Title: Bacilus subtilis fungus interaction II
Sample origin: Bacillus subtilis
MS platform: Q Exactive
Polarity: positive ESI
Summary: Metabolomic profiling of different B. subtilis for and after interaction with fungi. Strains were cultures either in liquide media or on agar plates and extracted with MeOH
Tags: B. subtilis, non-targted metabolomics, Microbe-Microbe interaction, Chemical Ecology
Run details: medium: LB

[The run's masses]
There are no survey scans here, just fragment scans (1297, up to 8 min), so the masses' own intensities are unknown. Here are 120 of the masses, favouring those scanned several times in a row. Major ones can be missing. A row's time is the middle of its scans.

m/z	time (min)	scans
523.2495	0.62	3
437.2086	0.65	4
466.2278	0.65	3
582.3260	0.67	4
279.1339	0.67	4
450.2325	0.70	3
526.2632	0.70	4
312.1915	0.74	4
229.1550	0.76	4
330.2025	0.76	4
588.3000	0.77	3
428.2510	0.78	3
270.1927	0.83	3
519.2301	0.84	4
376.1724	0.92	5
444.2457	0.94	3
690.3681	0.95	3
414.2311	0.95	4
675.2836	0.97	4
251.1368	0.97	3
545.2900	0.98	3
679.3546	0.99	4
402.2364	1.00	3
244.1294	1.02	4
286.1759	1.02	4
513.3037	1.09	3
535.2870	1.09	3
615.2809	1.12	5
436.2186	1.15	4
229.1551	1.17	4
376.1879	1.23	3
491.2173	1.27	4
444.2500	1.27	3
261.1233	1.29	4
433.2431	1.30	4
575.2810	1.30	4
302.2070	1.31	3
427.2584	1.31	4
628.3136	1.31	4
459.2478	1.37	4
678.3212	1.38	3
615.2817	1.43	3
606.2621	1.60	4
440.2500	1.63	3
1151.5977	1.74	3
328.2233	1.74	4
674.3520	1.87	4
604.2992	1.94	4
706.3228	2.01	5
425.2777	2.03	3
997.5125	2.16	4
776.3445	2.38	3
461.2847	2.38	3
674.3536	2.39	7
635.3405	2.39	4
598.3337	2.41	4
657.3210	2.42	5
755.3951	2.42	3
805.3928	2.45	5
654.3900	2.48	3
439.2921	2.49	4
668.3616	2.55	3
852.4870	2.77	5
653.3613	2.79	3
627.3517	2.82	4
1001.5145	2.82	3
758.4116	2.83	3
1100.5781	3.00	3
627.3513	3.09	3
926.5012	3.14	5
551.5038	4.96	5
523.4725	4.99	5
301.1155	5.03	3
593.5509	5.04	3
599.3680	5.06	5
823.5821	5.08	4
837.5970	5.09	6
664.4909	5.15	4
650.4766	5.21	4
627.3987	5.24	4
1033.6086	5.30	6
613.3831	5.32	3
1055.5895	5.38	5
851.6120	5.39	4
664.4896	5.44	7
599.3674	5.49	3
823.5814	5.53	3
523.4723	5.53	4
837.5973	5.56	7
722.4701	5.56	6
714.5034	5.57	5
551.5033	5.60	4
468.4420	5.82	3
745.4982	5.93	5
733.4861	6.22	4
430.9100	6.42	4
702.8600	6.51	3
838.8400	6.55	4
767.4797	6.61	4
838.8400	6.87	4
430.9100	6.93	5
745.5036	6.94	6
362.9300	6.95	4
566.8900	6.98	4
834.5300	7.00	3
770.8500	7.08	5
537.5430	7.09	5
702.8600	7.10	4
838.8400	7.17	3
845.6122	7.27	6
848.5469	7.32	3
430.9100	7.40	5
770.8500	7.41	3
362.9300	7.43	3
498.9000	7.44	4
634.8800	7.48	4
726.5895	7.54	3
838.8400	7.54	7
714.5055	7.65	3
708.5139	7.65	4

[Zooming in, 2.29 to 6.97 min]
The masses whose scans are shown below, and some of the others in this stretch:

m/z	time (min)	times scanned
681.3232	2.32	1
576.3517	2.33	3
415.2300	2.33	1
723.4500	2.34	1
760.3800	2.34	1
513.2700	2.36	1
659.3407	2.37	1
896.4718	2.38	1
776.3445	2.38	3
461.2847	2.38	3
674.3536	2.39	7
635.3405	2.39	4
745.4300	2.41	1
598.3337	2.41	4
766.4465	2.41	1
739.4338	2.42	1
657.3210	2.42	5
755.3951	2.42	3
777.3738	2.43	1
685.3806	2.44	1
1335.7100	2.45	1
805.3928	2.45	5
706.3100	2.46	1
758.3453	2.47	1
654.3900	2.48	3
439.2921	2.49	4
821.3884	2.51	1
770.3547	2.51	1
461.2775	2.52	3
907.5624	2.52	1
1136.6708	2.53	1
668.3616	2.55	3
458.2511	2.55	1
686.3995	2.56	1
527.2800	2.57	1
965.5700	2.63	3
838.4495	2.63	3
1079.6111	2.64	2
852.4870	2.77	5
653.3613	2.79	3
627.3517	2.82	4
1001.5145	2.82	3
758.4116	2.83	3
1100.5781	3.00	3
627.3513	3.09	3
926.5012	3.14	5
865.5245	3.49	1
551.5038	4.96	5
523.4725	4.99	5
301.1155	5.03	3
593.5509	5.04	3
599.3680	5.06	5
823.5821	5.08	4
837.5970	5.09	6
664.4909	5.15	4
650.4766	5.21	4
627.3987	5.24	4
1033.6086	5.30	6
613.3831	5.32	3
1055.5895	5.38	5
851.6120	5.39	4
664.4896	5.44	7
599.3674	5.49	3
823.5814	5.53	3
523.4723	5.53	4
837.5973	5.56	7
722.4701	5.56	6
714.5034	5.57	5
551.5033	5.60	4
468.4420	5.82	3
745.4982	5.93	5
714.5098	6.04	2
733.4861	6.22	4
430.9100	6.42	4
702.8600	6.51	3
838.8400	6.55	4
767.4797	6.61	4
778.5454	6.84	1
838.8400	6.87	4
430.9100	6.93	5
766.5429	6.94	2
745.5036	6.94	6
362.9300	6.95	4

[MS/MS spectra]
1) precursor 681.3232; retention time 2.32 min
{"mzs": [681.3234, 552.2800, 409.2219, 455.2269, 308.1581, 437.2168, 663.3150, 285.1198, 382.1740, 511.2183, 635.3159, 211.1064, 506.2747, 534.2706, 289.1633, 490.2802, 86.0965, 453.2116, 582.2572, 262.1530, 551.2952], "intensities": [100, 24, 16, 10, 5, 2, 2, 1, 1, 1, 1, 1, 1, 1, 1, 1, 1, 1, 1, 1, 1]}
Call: Tentatively CC(NC(=O)C(N)C(C)C)C(=O)N1CCCC1C(=O)NC(Cc1ccccc1)C(=O)N1CCCC1C(=O)NC(CCC(=O)O)C(=O)O or a related isomer (C32H46N6O9, [M+Na]+). (p = 0.51).
Annotated peaks: 552.2800 C27H39N5NaO6+ | 635.3159 C31H44N6NaO7+ (CH2O2 lost) | 663.3150 C32H44N6NaO8+ (H2O lost) | 681.3234 C32H46N6NaO9+ (precursor)
Structure candidates for C32H46N6O9 [M+Na]+, most likely first: CC(NC(=O)C(N)C(C)C)C(=O)N1CCCC1C(=O)NC(Cc1ccccc1)C(=O)N1CCCC1C(=O)NC(CCC(=O)O)C(=O)O, p=0.35 | something else, p=0.65

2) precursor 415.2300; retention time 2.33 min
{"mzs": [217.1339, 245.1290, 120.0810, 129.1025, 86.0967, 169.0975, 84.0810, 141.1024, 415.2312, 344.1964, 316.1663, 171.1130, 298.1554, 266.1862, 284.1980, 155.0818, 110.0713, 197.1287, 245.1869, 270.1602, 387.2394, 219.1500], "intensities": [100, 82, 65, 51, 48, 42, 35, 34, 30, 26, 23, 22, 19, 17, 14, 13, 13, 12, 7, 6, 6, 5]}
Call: By mass alone: 120.0810 C8H10N+, 86.0967 C5H12N+, 84.0810 C5H10N+. Often a marker: 120.0810 (phenylalanine immonium), 86.0967 (leucine or isoleucine immonium), 84.0810 (lysine or pipecolate immonium); isomers are possible.

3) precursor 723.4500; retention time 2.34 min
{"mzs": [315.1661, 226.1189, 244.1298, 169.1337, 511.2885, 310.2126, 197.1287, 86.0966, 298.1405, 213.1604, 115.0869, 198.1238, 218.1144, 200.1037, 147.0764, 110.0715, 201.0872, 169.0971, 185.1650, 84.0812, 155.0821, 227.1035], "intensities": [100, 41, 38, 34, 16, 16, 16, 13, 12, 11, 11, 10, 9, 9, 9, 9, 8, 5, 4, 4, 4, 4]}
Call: By mass alone: 147.0764 C5H11N2O3+, 115.0869 C5H11N2O+, 86.0966 C5H12N+.

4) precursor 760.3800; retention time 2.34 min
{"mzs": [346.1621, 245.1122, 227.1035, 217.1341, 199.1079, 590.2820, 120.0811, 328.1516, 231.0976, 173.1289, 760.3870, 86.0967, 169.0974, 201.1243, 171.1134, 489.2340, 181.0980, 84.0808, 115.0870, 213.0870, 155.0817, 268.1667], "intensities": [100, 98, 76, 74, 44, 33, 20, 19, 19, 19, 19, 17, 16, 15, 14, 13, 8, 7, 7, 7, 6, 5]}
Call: By mass alone: 120.0811 C8H10N+, 115.0870 C5H11N2O+, 86.0967 C5H12N+, 84.0808 C5H10N+. Often a marker: 120.0811 (phenylalanine immonium), 86.0967 (leucine or isoleucine immonium); isomers are possible.

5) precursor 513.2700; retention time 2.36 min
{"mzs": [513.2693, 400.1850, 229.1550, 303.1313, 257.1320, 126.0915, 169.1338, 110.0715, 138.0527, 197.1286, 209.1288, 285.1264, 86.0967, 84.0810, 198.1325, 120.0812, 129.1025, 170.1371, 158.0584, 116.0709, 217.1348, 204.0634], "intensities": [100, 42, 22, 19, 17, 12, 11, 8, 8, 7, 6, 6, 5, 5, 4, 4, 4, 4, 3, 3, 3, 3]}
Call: Ion C25H38N4NaO6+, likely [M+Na]+ of C25H38N4O6; structure open. This scan alone may not settle the call. (p = 0.92).
Annotated peaks: 84.0810 C5H10N+ | 86.0967 C5H12N+ | 110.0715 C5H8N3+ | 116.0709 C5H10NO2+ | 120.0812 C8H10N+ | 126.0915 C7H12NO+ | 129.1025 C6H13N2O+ | 138.0527 C5H9NNaO2+ | 158.0584 C8H9NNaO+ | 169.1338 C9H17N2O+ | 197.1286 C10H17N2O2+ | 204.0634 C9H11NNaO3+ | 209.1288 C11H17N2O2+ | 217.1348 C13H17N2O+ | 513.2693 C25H38N4NaO6+ (precursor)
Structure candidates for C25H38N4O6 [M+Na]+, most likely first: tyrosyl-l-valyl-l-prolyl-l-leucine, CC(C)CC(NC(=O)C1CCCN1C(=O)C(NC(=O)C(N)Cc1ccc(O)cc1)C(C)C)C(=O)O, p=0.18 | CCC(C)C(NC(=O)C1CCCN1C(=O)C(NC(=O)C(N)Cc1ccc(O)cc1)C(C)C)C(=O)O (in silico), p=0.03 | something else, p=0.79

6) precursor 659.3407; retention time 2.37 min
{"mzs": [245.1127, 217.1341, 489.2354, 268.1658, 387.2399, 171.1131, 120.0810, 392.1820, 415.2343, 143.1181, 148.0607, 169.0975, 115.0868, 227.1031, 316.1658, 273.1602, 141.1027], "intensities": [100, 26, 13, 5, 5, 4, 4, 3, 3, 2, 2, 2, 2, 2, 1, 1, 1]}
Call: Elutes with scan 1, and together they fit one molecule, C32H46N6O9, as [M+Na]+ there and [M+H]+ here. [M+H]+ of C32H46N6O9; probably CC(NC(=O)C(N)C(C)C)C(=O)N1CCCC1C(=O)NC(Cc1ccccc1)C(=O)N1CCCC1C(=O)NC(CCC(=O)O)C(=O)O or a near isomer. (p = 0.79). Class: Carboxylic acids and derivatives.
Annotated peaks: 120.0810 C8H10N+ | 171.1131 C8H15N2O2+ | 217.1341 C13H17N2O+ | 245.1127 C10H17N2O5+ | 268.1658 C13H22N3O3+ | 489.2354 C24H33N4O7+

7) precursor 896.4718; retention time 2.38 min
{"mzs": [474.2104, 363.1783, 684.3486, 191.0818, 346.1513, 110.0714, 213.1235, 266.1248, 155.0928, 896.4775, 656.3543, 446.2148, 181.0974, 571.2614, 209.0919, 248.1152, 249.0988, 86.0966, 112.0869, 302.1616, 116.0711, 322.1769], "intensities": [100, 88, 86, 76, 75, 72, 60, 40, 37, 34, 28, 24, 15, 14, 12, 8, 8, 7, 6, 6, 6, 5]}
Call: By mass alone: 116.0711 C5H10NO2+, 86.0966 C5H12N+.

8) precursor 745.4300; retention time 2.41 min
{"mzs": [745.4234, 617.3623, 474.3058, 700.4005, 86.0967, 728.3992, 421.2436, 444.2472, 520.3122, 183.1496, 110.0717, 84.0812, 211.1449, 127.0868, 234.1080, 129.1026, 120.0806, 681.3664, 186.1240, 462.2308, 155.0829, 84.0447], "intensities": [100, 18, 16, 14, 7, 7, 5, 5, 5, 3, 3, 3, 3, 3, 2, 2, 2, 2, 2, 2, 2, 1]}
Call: By mass alone: 120.0806 C8H10N+, 86.0967 C5H12N+, 84.0812 C5H10N+, 84.0447 C4H6NO+. Often a marker: 86.0967 (leucine or isoleucine immonium); isomers are possible.

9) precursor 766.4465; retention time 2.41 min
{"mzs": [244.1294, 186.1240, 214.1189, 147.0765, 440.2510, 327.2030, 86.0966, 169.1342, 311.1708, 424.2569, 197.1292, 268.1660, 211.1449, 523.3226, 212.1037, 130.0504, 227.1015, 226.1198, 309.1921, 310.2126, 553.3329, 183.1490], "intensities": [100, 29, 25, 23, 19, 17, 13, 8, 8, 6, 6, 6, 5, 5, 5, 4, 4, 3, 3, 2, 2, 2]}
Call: Ion C35H60N9O10+, likely [M+H]+ of C35H59N9O10; structure open. (p = 0.82).
Annotated peaks: 86.0966 C5H12N+ | 130.0504 C5H8NO3+ | 147.0765 C5H11N2O3+ | 169.1342 C9H17N2O+ | 186.1240 C8H16N3O2+ | 197.1292 C10H17N2O2+ | 211.1449 C11H19N2O2+ | 212.1037 C9H14N3O3+ | 214.1189 C9H16N3O3+ | 268.1660 C13H22N3O3+

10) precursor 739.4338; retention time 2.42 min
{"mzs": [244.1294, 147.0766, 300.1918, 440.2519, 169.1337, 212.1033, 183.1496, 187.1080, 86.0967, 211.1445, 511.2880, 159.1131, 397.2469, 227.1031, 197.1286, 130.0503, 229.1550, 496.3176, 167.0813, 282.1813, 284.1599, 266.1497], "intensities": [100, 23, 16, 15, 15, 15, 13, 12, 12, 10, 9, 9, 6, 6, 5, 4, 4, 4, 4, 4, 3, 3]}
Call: Ion C34H59N8O10+, likely [M+H]+ of C34H58N8O10; structure open. This scan alone may not settle the call. (p = 0.84).
Annotated peaks: 86.0967 C5H12N+ | 130.0503 C5H8NO3+ | 147.0766 C5H11N2O3+ | 159.1131 C7H15N2O2+ | 169.1337 C9H17N2O+ | 183.1496 C10H19N2O+ | 187.1080 C8H15N2O3+ | 197.1286 C10H17N2O2+ | 211.1445 C11H19N2O2+ | 212.1033 C9H14N3O3+ | 229.1550 C11H21N2O3+

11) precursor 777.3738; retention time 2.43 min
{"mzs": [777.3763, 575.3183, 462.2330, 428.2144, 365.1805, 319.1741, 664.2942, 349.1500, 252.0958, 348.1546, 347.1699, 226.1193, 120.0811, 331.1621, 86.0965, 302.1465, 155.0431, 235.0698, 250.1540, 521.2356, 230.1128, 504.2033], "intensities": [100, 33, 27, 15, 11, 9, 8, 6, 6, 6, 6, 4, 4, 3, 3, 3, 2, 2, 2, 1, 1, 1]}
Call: Ion formula probably C33H54N8NaO12+. (p = 0.74).
Annotated peaks: 86.0965 C5H12N+ | 120.0811 C8H10N+ | 777.3763 C33H54N8NaO12+ (precursor)

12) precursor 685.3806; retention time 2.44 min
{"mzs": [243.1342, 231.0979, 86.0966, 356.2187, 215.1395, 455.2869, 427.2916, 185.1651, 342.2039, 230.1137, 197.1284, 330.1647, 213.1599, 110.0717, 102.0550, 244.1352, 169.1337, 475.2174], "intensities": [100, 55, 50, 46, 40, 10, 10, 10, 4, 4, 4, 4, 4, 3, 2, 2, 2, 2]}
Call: Ion C31H53N6O11+, likely [M+H]+ of C31H52N6O11; structure open. (p = 0.85).
Annotated peaks: 86.0966 C5H12N+ | 185.1651 C10H21N2O+ | 197.1284 C10H17N2O2+ | 215.1395 C10H19N2O3+ | 230.1137 C9H16N3O4+ | 342.2039 C16H28N3O5+ | 356.2187 C17H30N3O5+

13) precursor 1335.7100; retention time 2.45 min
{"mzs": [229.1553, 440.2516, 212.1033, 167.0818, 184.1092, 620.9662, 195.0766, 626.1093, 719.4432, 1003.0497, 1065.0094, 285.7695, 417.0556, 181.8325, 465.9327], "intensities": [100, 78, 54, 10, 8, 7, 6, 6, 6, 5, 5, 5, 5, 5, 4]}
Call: Ion formula probably C60H99N14O20+. (p = 0.65).
Annotated peaks: 167.0818 C8H11N2O2+ | 184.1092 C8H14N3O2+ | 195.0766 C9H11N2O3+ | 212.1033 C9H14N3O3+ | 229.1553 C11H21N2O3+

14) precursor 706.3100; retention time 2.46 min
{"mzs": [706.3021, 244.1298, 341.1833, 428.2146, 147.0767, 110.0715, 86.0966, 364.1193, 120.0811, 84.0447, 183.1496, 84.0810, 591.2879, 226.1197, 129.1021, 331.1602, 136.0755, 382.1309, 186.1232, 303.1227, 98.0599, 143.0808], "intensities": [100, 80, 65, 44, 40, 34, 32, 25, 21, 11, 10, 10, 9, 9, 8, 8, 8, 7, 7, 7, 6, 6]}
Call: By mass alone: 120.0811 C8H10N+, 86.0966 C5H12N+, 84.0810 C5H10N+, 84.0447 C4H6NO+. Often a marker: 120.0811 (phenylalanine immonium), 86.0966 (leucine or isoleucine immonium); isomers are possible.

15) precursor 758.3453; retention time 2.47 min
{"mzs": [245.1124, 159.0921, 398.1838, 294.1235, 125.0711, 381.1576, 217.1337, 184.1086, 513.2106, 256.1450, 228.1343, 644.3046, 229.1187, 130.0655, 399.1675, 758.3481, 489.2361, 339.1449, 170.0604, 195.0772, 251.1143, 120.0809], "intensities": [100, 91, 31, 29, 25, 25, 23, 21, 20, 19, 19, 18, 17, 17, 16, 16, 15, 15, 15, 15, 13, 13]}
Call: Ion C34H48N9O11+, likely [M+H]+ of C34H47N9O11; structure open. This scan alone may not settle the call. (p = 0.85).
Annotated peaks: 120.0809 C8H10N+ | 125.0711 C6H9N2O+ | 130.0655 C9H8N+ | 159.0921 C10H11N2+ | 170.0604 C11H8NO+ | 184.1086 C8H14N3O2+ | 195.0772 C9H11N2O3+ | 217.1337 C13H17N2O+ | 228.1343 C10H18N3O3+ | 256.1450 C15H18N3O+ | 294.1235 C17H16N3O2+ | 758.3481 C34H48N9O11+ (precursor)

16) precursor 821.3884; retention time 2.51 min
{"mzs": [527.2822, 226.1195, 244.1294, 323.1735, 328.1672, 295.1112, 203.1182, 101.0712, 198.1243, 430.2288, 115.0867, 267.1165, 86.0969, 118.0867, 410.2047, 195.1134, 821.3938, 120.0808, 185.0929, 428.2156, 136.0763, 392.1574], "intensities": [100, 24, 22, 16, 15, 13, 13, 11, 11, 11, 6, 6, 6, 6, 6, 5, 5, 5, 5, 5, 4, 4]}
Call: By mass alone: 118.0867 C5H12NO2+, 115.0867 C5H11N2O+, 101.0712 C4H9N2O+, 86.0969 C5H12N+.

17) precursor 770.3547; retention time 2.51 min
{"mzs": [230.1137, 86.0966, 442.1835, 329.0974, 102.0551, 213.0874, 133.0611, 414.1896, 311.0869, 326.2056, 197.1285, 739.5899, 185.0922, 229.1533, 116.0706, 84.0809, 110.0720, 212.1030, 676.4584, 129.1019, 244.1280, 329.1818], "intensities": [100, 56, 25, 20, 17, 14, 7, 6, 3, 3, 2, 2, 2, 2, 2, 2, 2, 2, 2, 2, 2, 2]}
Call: Ion formula probably C33H52N7O14+. This scan alone may not settle the call. (p = 0.85).
Annotated peaks: 86.0966 C5H12N+ | 102.0551 C4H8NO2+ | 133.0611 C4H9N2O3+

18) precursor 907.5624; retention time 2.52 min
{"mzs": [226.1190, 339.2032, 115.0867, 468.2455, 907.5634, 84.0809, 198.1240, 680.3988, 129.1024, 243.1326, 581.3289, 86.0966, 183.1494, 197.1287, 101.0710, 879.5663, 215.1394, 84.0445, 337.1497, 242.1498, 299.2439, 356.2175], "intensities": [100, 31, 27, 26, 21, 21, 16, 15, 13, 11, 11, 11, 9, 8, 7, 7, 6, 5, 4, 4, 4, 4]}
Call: Ion C43H75N10O11+, likely [M+H]+ of C43H74N10O11; structure open. (p = 0.79). Class: Carboxylic acids and derivatives.
Annotated peaks: 84.0445 C4H6NO+ | 84.0809 C5H10N+ | 86.0966 C5H12N+ | 101.0710 C4H9N2O+ | 115.0867 C5H11N2O+ | 129.1024 C6H13N2O+ | 183.1494 C10H19N2O+ | 197.1287 C10H17N2O2+ | 198.1240 C9H16N3O2+ | 215.1394 C10H19N2O3+ | 226.1190 C10H16N3O3+ | 242.1498 C11H20N3O3+ | 879.5663 C42H75N10O10+ (CO lost) | 907.5634 C43H75N10O11+ (precursor)

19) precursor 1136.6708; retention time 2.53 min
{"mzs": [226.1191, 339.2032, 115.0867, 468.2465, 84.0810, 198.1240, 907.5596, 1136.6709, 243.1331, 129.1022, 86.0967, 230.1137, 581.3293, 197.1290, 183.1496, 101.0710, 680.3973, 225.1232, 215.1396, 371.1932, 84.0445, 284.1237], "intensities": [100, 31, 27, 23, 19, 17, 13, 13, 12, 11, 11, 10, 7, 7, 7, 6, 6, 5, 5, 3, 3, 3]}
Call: By mass alone: 115.0867 C5H11N2O+, 101.0710 C4H9N2O+, 86.0967 C5H12N+, 84.0810 C5H10N+. Often a marker: 84.0810 (lysine or pipecolate immonium); isomers are possible.

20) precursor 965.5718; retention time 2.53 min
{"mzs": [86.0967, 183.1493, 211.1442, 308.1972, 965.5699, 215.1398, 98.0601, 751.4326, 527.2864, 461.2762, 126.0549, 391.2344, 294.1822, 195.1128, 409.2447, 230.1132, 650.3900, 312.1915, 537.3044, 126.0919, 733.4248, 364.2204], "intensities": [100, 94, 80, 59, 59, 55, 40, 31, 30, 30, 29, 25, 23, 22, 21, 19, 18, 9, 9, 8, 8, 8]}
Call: Ion formula probably C45H77N10O13+. (p = 0.51).
Annotated peaks: 86.0967 C5H12N+ | 98.0601 C5H8NO+ | 126.0549 C6H8NO2+ | 126.0919 C7H12NO+ | 183.1493 C10H19N2O+ | 195.1128 C10H15N2O2+ | 211.1442 C11H19N2O2+ | 215.1398 C10H19N2O3+ | 230.1132 C9H16N3O4+ | 294.1822 C15H24N3O3+ | 308.1972 C16H26N3O3+ | 965.5699 C45H77N10O13+ (precursor)

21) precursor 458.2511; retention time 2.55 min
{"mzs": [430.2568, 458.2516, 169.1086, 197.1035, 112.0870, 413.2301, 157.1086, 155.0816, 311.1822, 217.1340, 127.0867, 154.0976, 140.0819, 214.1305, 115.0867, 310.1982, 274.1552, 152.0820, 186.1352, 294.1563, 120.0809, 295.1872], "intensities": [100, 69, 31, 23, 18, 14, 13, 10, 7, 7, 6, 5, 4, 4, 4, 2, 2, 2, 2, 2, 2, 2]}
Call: Ion formula probably C22H32N7O4+. (p = 0.80). Class: Carboxylic acids and derivatives.
Annotated peaks: 112.0870 C5H10N3+ | 127.0867 C6H11N2O+ | 140.0819 C6H10N3O+ | 154.0976 C7H12N3O+ | 155.0816 C7H11N2O2+ | 157.1086 C6H13N4O+ | 169.1086 C7H13N4O+ | 197.1035 C8H13N4O2+ | 217.1340 C13H17N2O+ | 311.1822 C13H23N6O3+ | 413.2301 C21H29N6O3+ (CH3NO lost) | 430.2568 C21H32N7O3+ (CO lost) | 458.2516 C22H32N7O4+ (precursor)
Structure candidates for C22H31N7O4 [M+H]+, most likely first: N=C(N)NCCCC1NC(=O)CNC(=O)C2CCCN2C(=O)C(Cc2ccccc2)NC1=O (in silico), p=0.08 | N=C(N)NCCCC1NC(=O)C(Cc2ccccc2)NC(=O)C2CCCN2C(=O)CNC1=O (in silico), p=0.04 | something else, p=0.88

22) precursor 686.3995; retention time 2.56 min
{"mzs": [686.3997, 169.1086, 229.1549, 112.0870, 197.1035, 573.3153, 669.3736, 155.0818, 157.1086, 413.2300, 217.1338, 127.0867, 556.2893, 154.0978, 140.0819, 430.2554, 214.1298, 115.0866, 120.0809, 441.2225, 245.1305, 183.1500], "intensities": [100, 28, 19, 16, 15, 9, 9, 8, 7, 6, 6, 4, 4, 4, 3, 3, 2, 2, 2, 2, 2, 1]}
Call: Tentatively CCC(C)C(NC(=O)C1CCCN1C(=O)C(Cc1ccccc1)NC(=O)C1CCCN1C(=O)CNC(=O)C(N)CCCNC(=N)N)C(=O)O or a related isomer (C33H51N9O7, [M+H]+). (p = 0.69).
Annotated peaks: 112.0870 C5H10N3+ | 115.0866 C5H11N2O+ | 120.0809 C8H10N+ | 127.0867 C6H11N2O+ | 140.0819 C6H10N3O+ | 154.0978 C7H12N3O+ | 155.0818 C7H11N2O2+ | 157.1086 C6H13N4O+ | 169.1086 C7H13N4O+ | 183.1500 C10H19N2O+ | 214.1298 C8H16N5O2+ | 217.1338 C13H17N2O+ | 229.1549 C11H21N2O3+ | 669.3736 C33H49N8O7+ (NH3 lost) | 686.3997 C33H52N9O7+ (precursor)

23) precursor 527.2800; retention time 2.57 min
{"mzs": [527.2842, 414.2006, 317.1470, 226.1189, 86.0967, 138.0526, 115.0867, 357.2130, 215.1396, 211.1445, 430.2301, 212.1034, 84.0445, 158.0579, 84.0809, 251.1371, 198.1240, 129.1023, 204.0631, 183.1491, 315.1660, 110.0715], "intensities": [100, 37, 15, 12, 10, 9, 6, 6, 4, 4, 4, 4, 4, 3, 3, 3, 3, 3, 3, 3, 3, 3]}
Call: By mass alone: 115.0867 C5H11N2O+, 86.0967 C5H12N+, 84.0809 C5H10N+, 84.0445 C4H6NO+. Often a marker: 86.0967 (leucine or isoleucine immonium); isomers are possible. Candidate ion formulas, none certain: C26H43N2O7S+, score 0.09.

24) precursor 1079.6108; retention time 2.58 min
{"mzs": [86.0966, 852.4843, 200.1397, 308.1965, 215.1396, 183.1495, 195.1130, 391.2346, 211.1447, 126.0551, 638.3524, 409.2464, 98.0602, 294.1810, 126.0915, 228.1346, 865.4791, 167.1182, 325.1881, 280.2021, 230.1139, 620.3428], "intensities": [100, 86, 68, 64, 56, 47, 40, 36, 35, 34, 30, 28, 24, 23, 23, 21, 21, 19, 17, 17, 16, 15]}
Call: Tentatively CCC(C)C(NC(=O)C(N)CC(N)=O)C(=O)N1CCCC1C(=O)N1CCCC1C(=O)NC(CC(C)C)C(=O)NC(C(=O)NC(CCC(N)=O)C(=O)NC(C(=O)N1CCCC1C(=O)NC(C(=O)O)C(C)C)C(C)O)C(C)O or a related isomer (C49H82N12O15, [M+H]+). (p = 0.51).
Annotated peaks: 86.0966 C5H12N+ | 98.0602 C5H8NO+ | 126.0551 C6H8NO2+ | 126.0915 C7H12NO+ | 167.1182 C9H15N2O+ | 183.1495 C10H19N2O+ | 195.1130 C10H15N2O2+ | 200.1397 C9H18N3O2+ | 211.1447 C11H19N2O2+ | 215.1396 C10H19N2O3+ | 228.1346 C10H18N3O3+ | 280.2021 C15H26N3O2+ | 294.1810 C15H24N3O3+
Structure candidates for C49H82N12O15 [M+H]+, most likely first: CCC(C)C(NC(=O)C(N)CC(N)=O)C(=O)N1CCCC1C(=O)N1CCCC1C(=O)NC(CC(C)C)C(=O)NC(C(=O)NC(CCC(N)=O)C(=O)NC(C(=O)N1CCCC1C(=O)NC(C(=O)O)C(C)C)C(C)O)C(C)O, p=0.29 | something else, p=0.71

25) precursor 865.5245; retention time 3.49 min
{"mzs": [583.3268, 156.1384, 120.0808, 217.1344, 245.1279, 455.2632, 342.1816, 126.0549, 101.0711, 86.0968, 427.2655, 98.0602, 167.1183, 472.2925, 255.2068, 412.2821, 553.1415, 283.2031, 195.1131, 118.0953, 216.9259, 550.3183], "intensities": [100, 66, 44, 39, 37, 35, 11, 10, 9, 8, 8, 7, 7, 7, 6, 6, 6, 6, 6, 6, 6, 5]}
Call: By mass alone: 120.0808 C8H10N+, 101.0711 C4H9N2O+, 86.0968 C5H12N+. Often a marker: 120.0808 (phenylalanine immonium); isomers are possible.

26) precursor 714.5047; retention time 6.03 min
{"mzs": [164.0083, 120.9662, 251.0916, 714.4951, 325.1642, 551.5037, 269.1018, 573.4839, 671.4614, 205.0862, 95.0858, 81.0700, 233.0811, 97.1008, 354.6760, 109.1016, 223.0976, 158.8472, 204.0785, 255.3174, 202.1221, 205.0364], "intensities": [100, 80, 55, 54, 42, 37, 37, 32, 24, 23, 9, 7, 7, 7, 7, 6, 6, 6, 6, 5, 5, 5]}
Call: Precursor loses C2H8NO4P to 573.4839. By mass alone: 109.1016 C8H13+, 97.1008 C7H13+, 95.0858 C7H11+, 81.0700 C6H9+.

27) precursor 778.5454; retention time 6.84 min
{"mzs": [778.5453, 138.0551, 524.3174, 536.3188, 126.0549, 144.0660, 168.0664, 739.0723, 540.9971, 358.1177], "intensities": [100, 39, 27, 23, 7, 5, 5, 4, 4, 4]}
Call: By mass alone: 168.0664 C8H10NO3+, 144.0660 C6H10NO3+.

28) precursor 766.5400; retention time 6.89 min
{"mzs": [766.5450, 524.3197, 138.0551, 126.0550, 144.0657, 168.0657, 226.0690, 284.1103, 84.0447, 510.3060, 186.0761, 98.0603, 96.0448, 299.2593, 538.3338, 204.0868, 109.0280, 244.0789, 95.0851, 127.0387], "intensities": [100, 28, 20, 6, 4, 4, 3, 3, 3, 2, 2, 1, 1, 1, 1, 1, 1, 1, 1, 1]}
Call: By mass alone: 144.0657 C6H10NO3+, 84.0447 C4H6NO+.

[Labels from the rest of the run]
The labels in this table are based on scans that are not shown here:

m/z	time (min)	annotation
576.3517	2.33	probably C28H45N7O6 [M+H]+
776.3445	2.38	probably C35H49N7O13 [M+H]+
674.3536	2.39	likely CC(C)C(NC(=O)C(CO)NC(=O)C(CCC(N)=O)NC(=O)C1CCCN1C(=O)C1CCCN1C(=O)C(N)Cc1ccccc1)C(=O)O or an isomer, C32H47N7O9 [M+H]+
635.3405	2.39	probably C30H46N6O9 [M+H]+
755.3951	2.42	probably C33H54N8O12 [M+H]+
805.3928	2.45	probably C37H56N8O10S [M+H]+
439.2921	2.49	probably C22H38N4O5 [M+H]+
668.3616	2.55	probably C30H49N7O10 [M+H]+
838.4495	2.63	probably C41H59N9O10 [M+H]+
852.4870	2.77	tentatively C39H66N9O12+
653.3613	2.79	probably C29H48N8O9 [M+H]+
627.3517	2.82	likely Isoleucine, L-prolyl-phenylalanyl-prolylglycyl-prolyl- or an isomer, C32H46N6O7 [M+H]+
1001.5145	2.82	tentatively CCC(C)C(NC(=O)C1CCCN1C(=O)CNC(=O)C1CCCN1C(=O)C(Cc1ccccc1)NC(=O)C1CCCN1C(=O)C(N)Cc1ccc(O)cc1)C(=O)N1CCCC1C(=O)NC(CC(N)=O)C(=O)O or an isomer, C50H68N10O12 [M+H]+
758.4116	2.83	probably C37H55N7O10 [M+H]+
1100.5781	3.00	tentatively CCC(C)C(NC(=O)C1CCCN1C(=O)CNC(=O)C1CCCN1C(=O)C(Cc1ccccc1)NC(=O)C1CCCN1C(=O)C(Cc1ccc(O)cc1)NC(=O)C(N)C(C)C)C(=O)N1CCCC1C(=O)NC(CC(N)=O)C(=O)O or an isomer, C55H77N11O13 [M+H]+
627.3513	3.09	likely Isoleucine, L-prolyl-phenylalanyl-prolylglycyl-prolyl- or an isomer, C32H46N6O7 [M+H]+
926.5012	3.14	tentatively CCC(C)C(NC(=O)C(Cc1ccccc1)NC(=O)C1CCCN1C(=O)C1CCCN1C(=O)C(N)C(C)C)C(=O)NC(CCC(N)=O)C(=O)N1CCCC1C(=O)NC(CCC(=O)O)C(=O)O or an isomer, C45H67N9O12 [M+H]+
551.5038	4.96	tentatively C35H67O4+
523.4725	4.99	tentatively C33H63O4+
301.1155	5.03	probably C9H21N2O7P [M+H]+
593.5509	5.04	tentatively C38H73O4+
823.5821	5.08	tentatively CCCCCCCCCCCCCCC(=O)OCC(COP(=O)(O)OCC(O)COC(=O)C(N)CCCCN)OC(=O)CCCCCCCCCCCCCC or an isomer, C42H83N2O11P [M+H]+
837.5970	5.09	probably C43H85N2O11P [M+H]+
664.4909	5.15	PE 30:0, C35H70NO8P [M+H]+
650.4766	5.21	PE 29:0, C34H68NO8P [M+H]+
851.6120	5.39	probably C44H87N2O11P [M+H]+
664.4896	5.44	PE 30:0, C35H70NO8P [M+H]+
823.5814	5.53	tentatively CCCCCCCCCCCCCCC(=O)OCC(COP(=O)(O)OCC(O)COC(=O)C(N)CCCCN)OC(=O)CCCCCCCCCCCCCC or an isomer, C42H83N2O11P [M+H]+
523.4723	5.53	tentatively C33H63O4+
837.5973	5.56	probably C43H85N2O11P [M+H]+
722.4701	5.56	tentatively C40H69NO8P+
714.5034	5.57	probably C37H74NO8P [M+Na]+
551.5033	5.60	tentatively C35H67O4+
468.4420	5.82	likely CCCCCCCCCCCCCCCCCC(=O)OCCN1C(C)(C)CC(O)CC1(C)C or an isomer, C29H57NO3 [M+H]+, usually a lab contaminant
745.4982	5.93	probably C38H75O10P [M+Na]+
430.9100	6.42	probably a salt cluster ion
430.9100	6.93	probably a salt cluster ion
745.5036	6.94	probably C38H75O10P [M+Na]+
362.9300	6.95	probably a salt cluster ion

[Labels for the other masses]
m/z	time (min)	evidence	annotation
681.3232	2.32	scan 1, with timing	probably [M+Na]+ of the molecule that gives 659.3407 (C32H46N6O9)
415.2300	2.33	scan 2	not assigned
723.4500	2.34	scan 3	not assigned
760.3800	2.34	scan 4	not assigned
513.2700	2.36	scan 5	probably C25H38N4O6 [M+Na]+
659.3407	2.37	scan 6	likely CC(NC(=O)C(N)C(C)C)C(=O)N1CCCC1C(=O)NC(Cc1ccccc1)C(=O)N1CCCC1C(=O)NC(CCC(=O)O)C(=O)O or an isomer, C32H46N6O9 [M+H]+
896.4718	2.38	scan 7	not assigned
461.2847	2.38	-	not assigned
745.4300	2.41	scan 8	not assigned
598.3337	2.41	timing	probably [M+Na]+ of the molecule that gives 576.3517 (C28H45N7O6)
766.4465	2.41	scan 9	probably C35H59N9O10 [M+H]+
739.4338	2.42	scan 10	probably C34H58N8O10 [M+H]+
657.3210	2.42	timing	probably [M+Na]+ of the molecule that gives 635.3405 (C30H46N6O9)
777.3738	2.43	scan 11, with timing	probably [M+Na]+ of the molecule that gives 755.3951 (C33H54N8O12)
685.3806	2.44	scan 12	probably C31H52N6O11 [M+H]+
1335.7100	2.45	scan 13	tentatively C60H99N14O20+
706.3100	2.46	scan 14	not assigned
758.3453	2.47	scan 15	probably C34H47N9O11 [M+H]+
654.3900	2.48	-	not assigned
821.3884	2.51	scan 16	not assigned
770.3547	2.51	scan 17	tentatively C33H52N7O14+
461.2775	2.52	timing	probably [M+Na]+ of the molecule that gives 439.2921 (C22H38N4O5)
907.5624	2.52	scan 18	probably C43H74N10O11 [M+H]+
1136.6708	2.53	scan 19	not assigned
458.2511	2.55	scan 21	tentatively C22H32N7O4+
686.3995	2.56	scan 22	tentatively CCC(C)C(NC(=O)C1CCCN1C(=O)C(Cc1ccccc1)NC(=O)C1CCCN1C(=O)CNC(=O)C(N)CCCNC(=N)N)C(=O)O or an isomer, C33H51N9O7 [M+H]+
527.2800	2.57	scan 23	not assigned
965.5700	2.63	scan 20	tentatively C45H77N10O13+
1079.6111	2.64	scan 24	tentatively CCC(C)C(NC(=O)C(N)CC(N)=O)C(=O)N1CCCC1C(=O)N1CCCC1C(=O)NC(CC(C)C)C(=O)NC(C(=O)NC(CCC(N)=O)C(=O)NC(C(=O)N1CCCC1C(=O)NC(C(=O)O)C(C)C)C(C)O)C(C)O or an isomer, C49H82N12O15 [M+H]+
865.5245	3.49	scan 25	not assigned
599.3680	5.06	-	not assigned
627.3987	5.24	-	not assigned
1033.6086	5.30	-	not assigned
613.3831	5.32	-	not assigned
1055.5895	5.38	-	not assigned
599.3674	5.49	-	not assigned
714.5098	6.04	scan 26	not assigned
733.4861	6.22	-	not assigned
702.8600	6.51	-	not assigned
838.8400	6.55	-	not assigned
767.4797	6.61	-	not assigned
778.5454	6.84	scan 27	not assigned
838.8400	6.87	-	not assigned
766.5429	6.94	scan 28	not assigned

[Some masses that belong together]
- At 2.33 min, 2 masses probably come from one molecule, C28H45N7O6: 576.3517 [M+H]+ and 598.3337 [M+Na]+.
- At 2.37 min, 2 masses probably come from one molecule, likely CC(NC(=O)C(N)C(C)C)C(=O)N1CCCC1C(=O)NC(Cc1ccccc1)C(=O)N1CCCC1C(=O)NC(CCC(=O)O)C(=O)O or an isomer (C32H46N6O9): 659.3407 [M+H]+ and 681.3232 [M+Na]+.
- At 2.39 min, 2 masses probably come from one molecule, C30H46N6O9: 635.3405 [M+H]+ and 657.3210 [M+Na]+.
- At 2.42 min, 2 masses probably come from one molecule, C33H54N8O12: 755.3951 [M+H]+ and 777.3738 [M+Na]+.
- At 2.49 min, 2 masses probably come from one molecule, C22H38N4O5: 439.2921 [M+H]+ and 461.2775 [M+Na]+.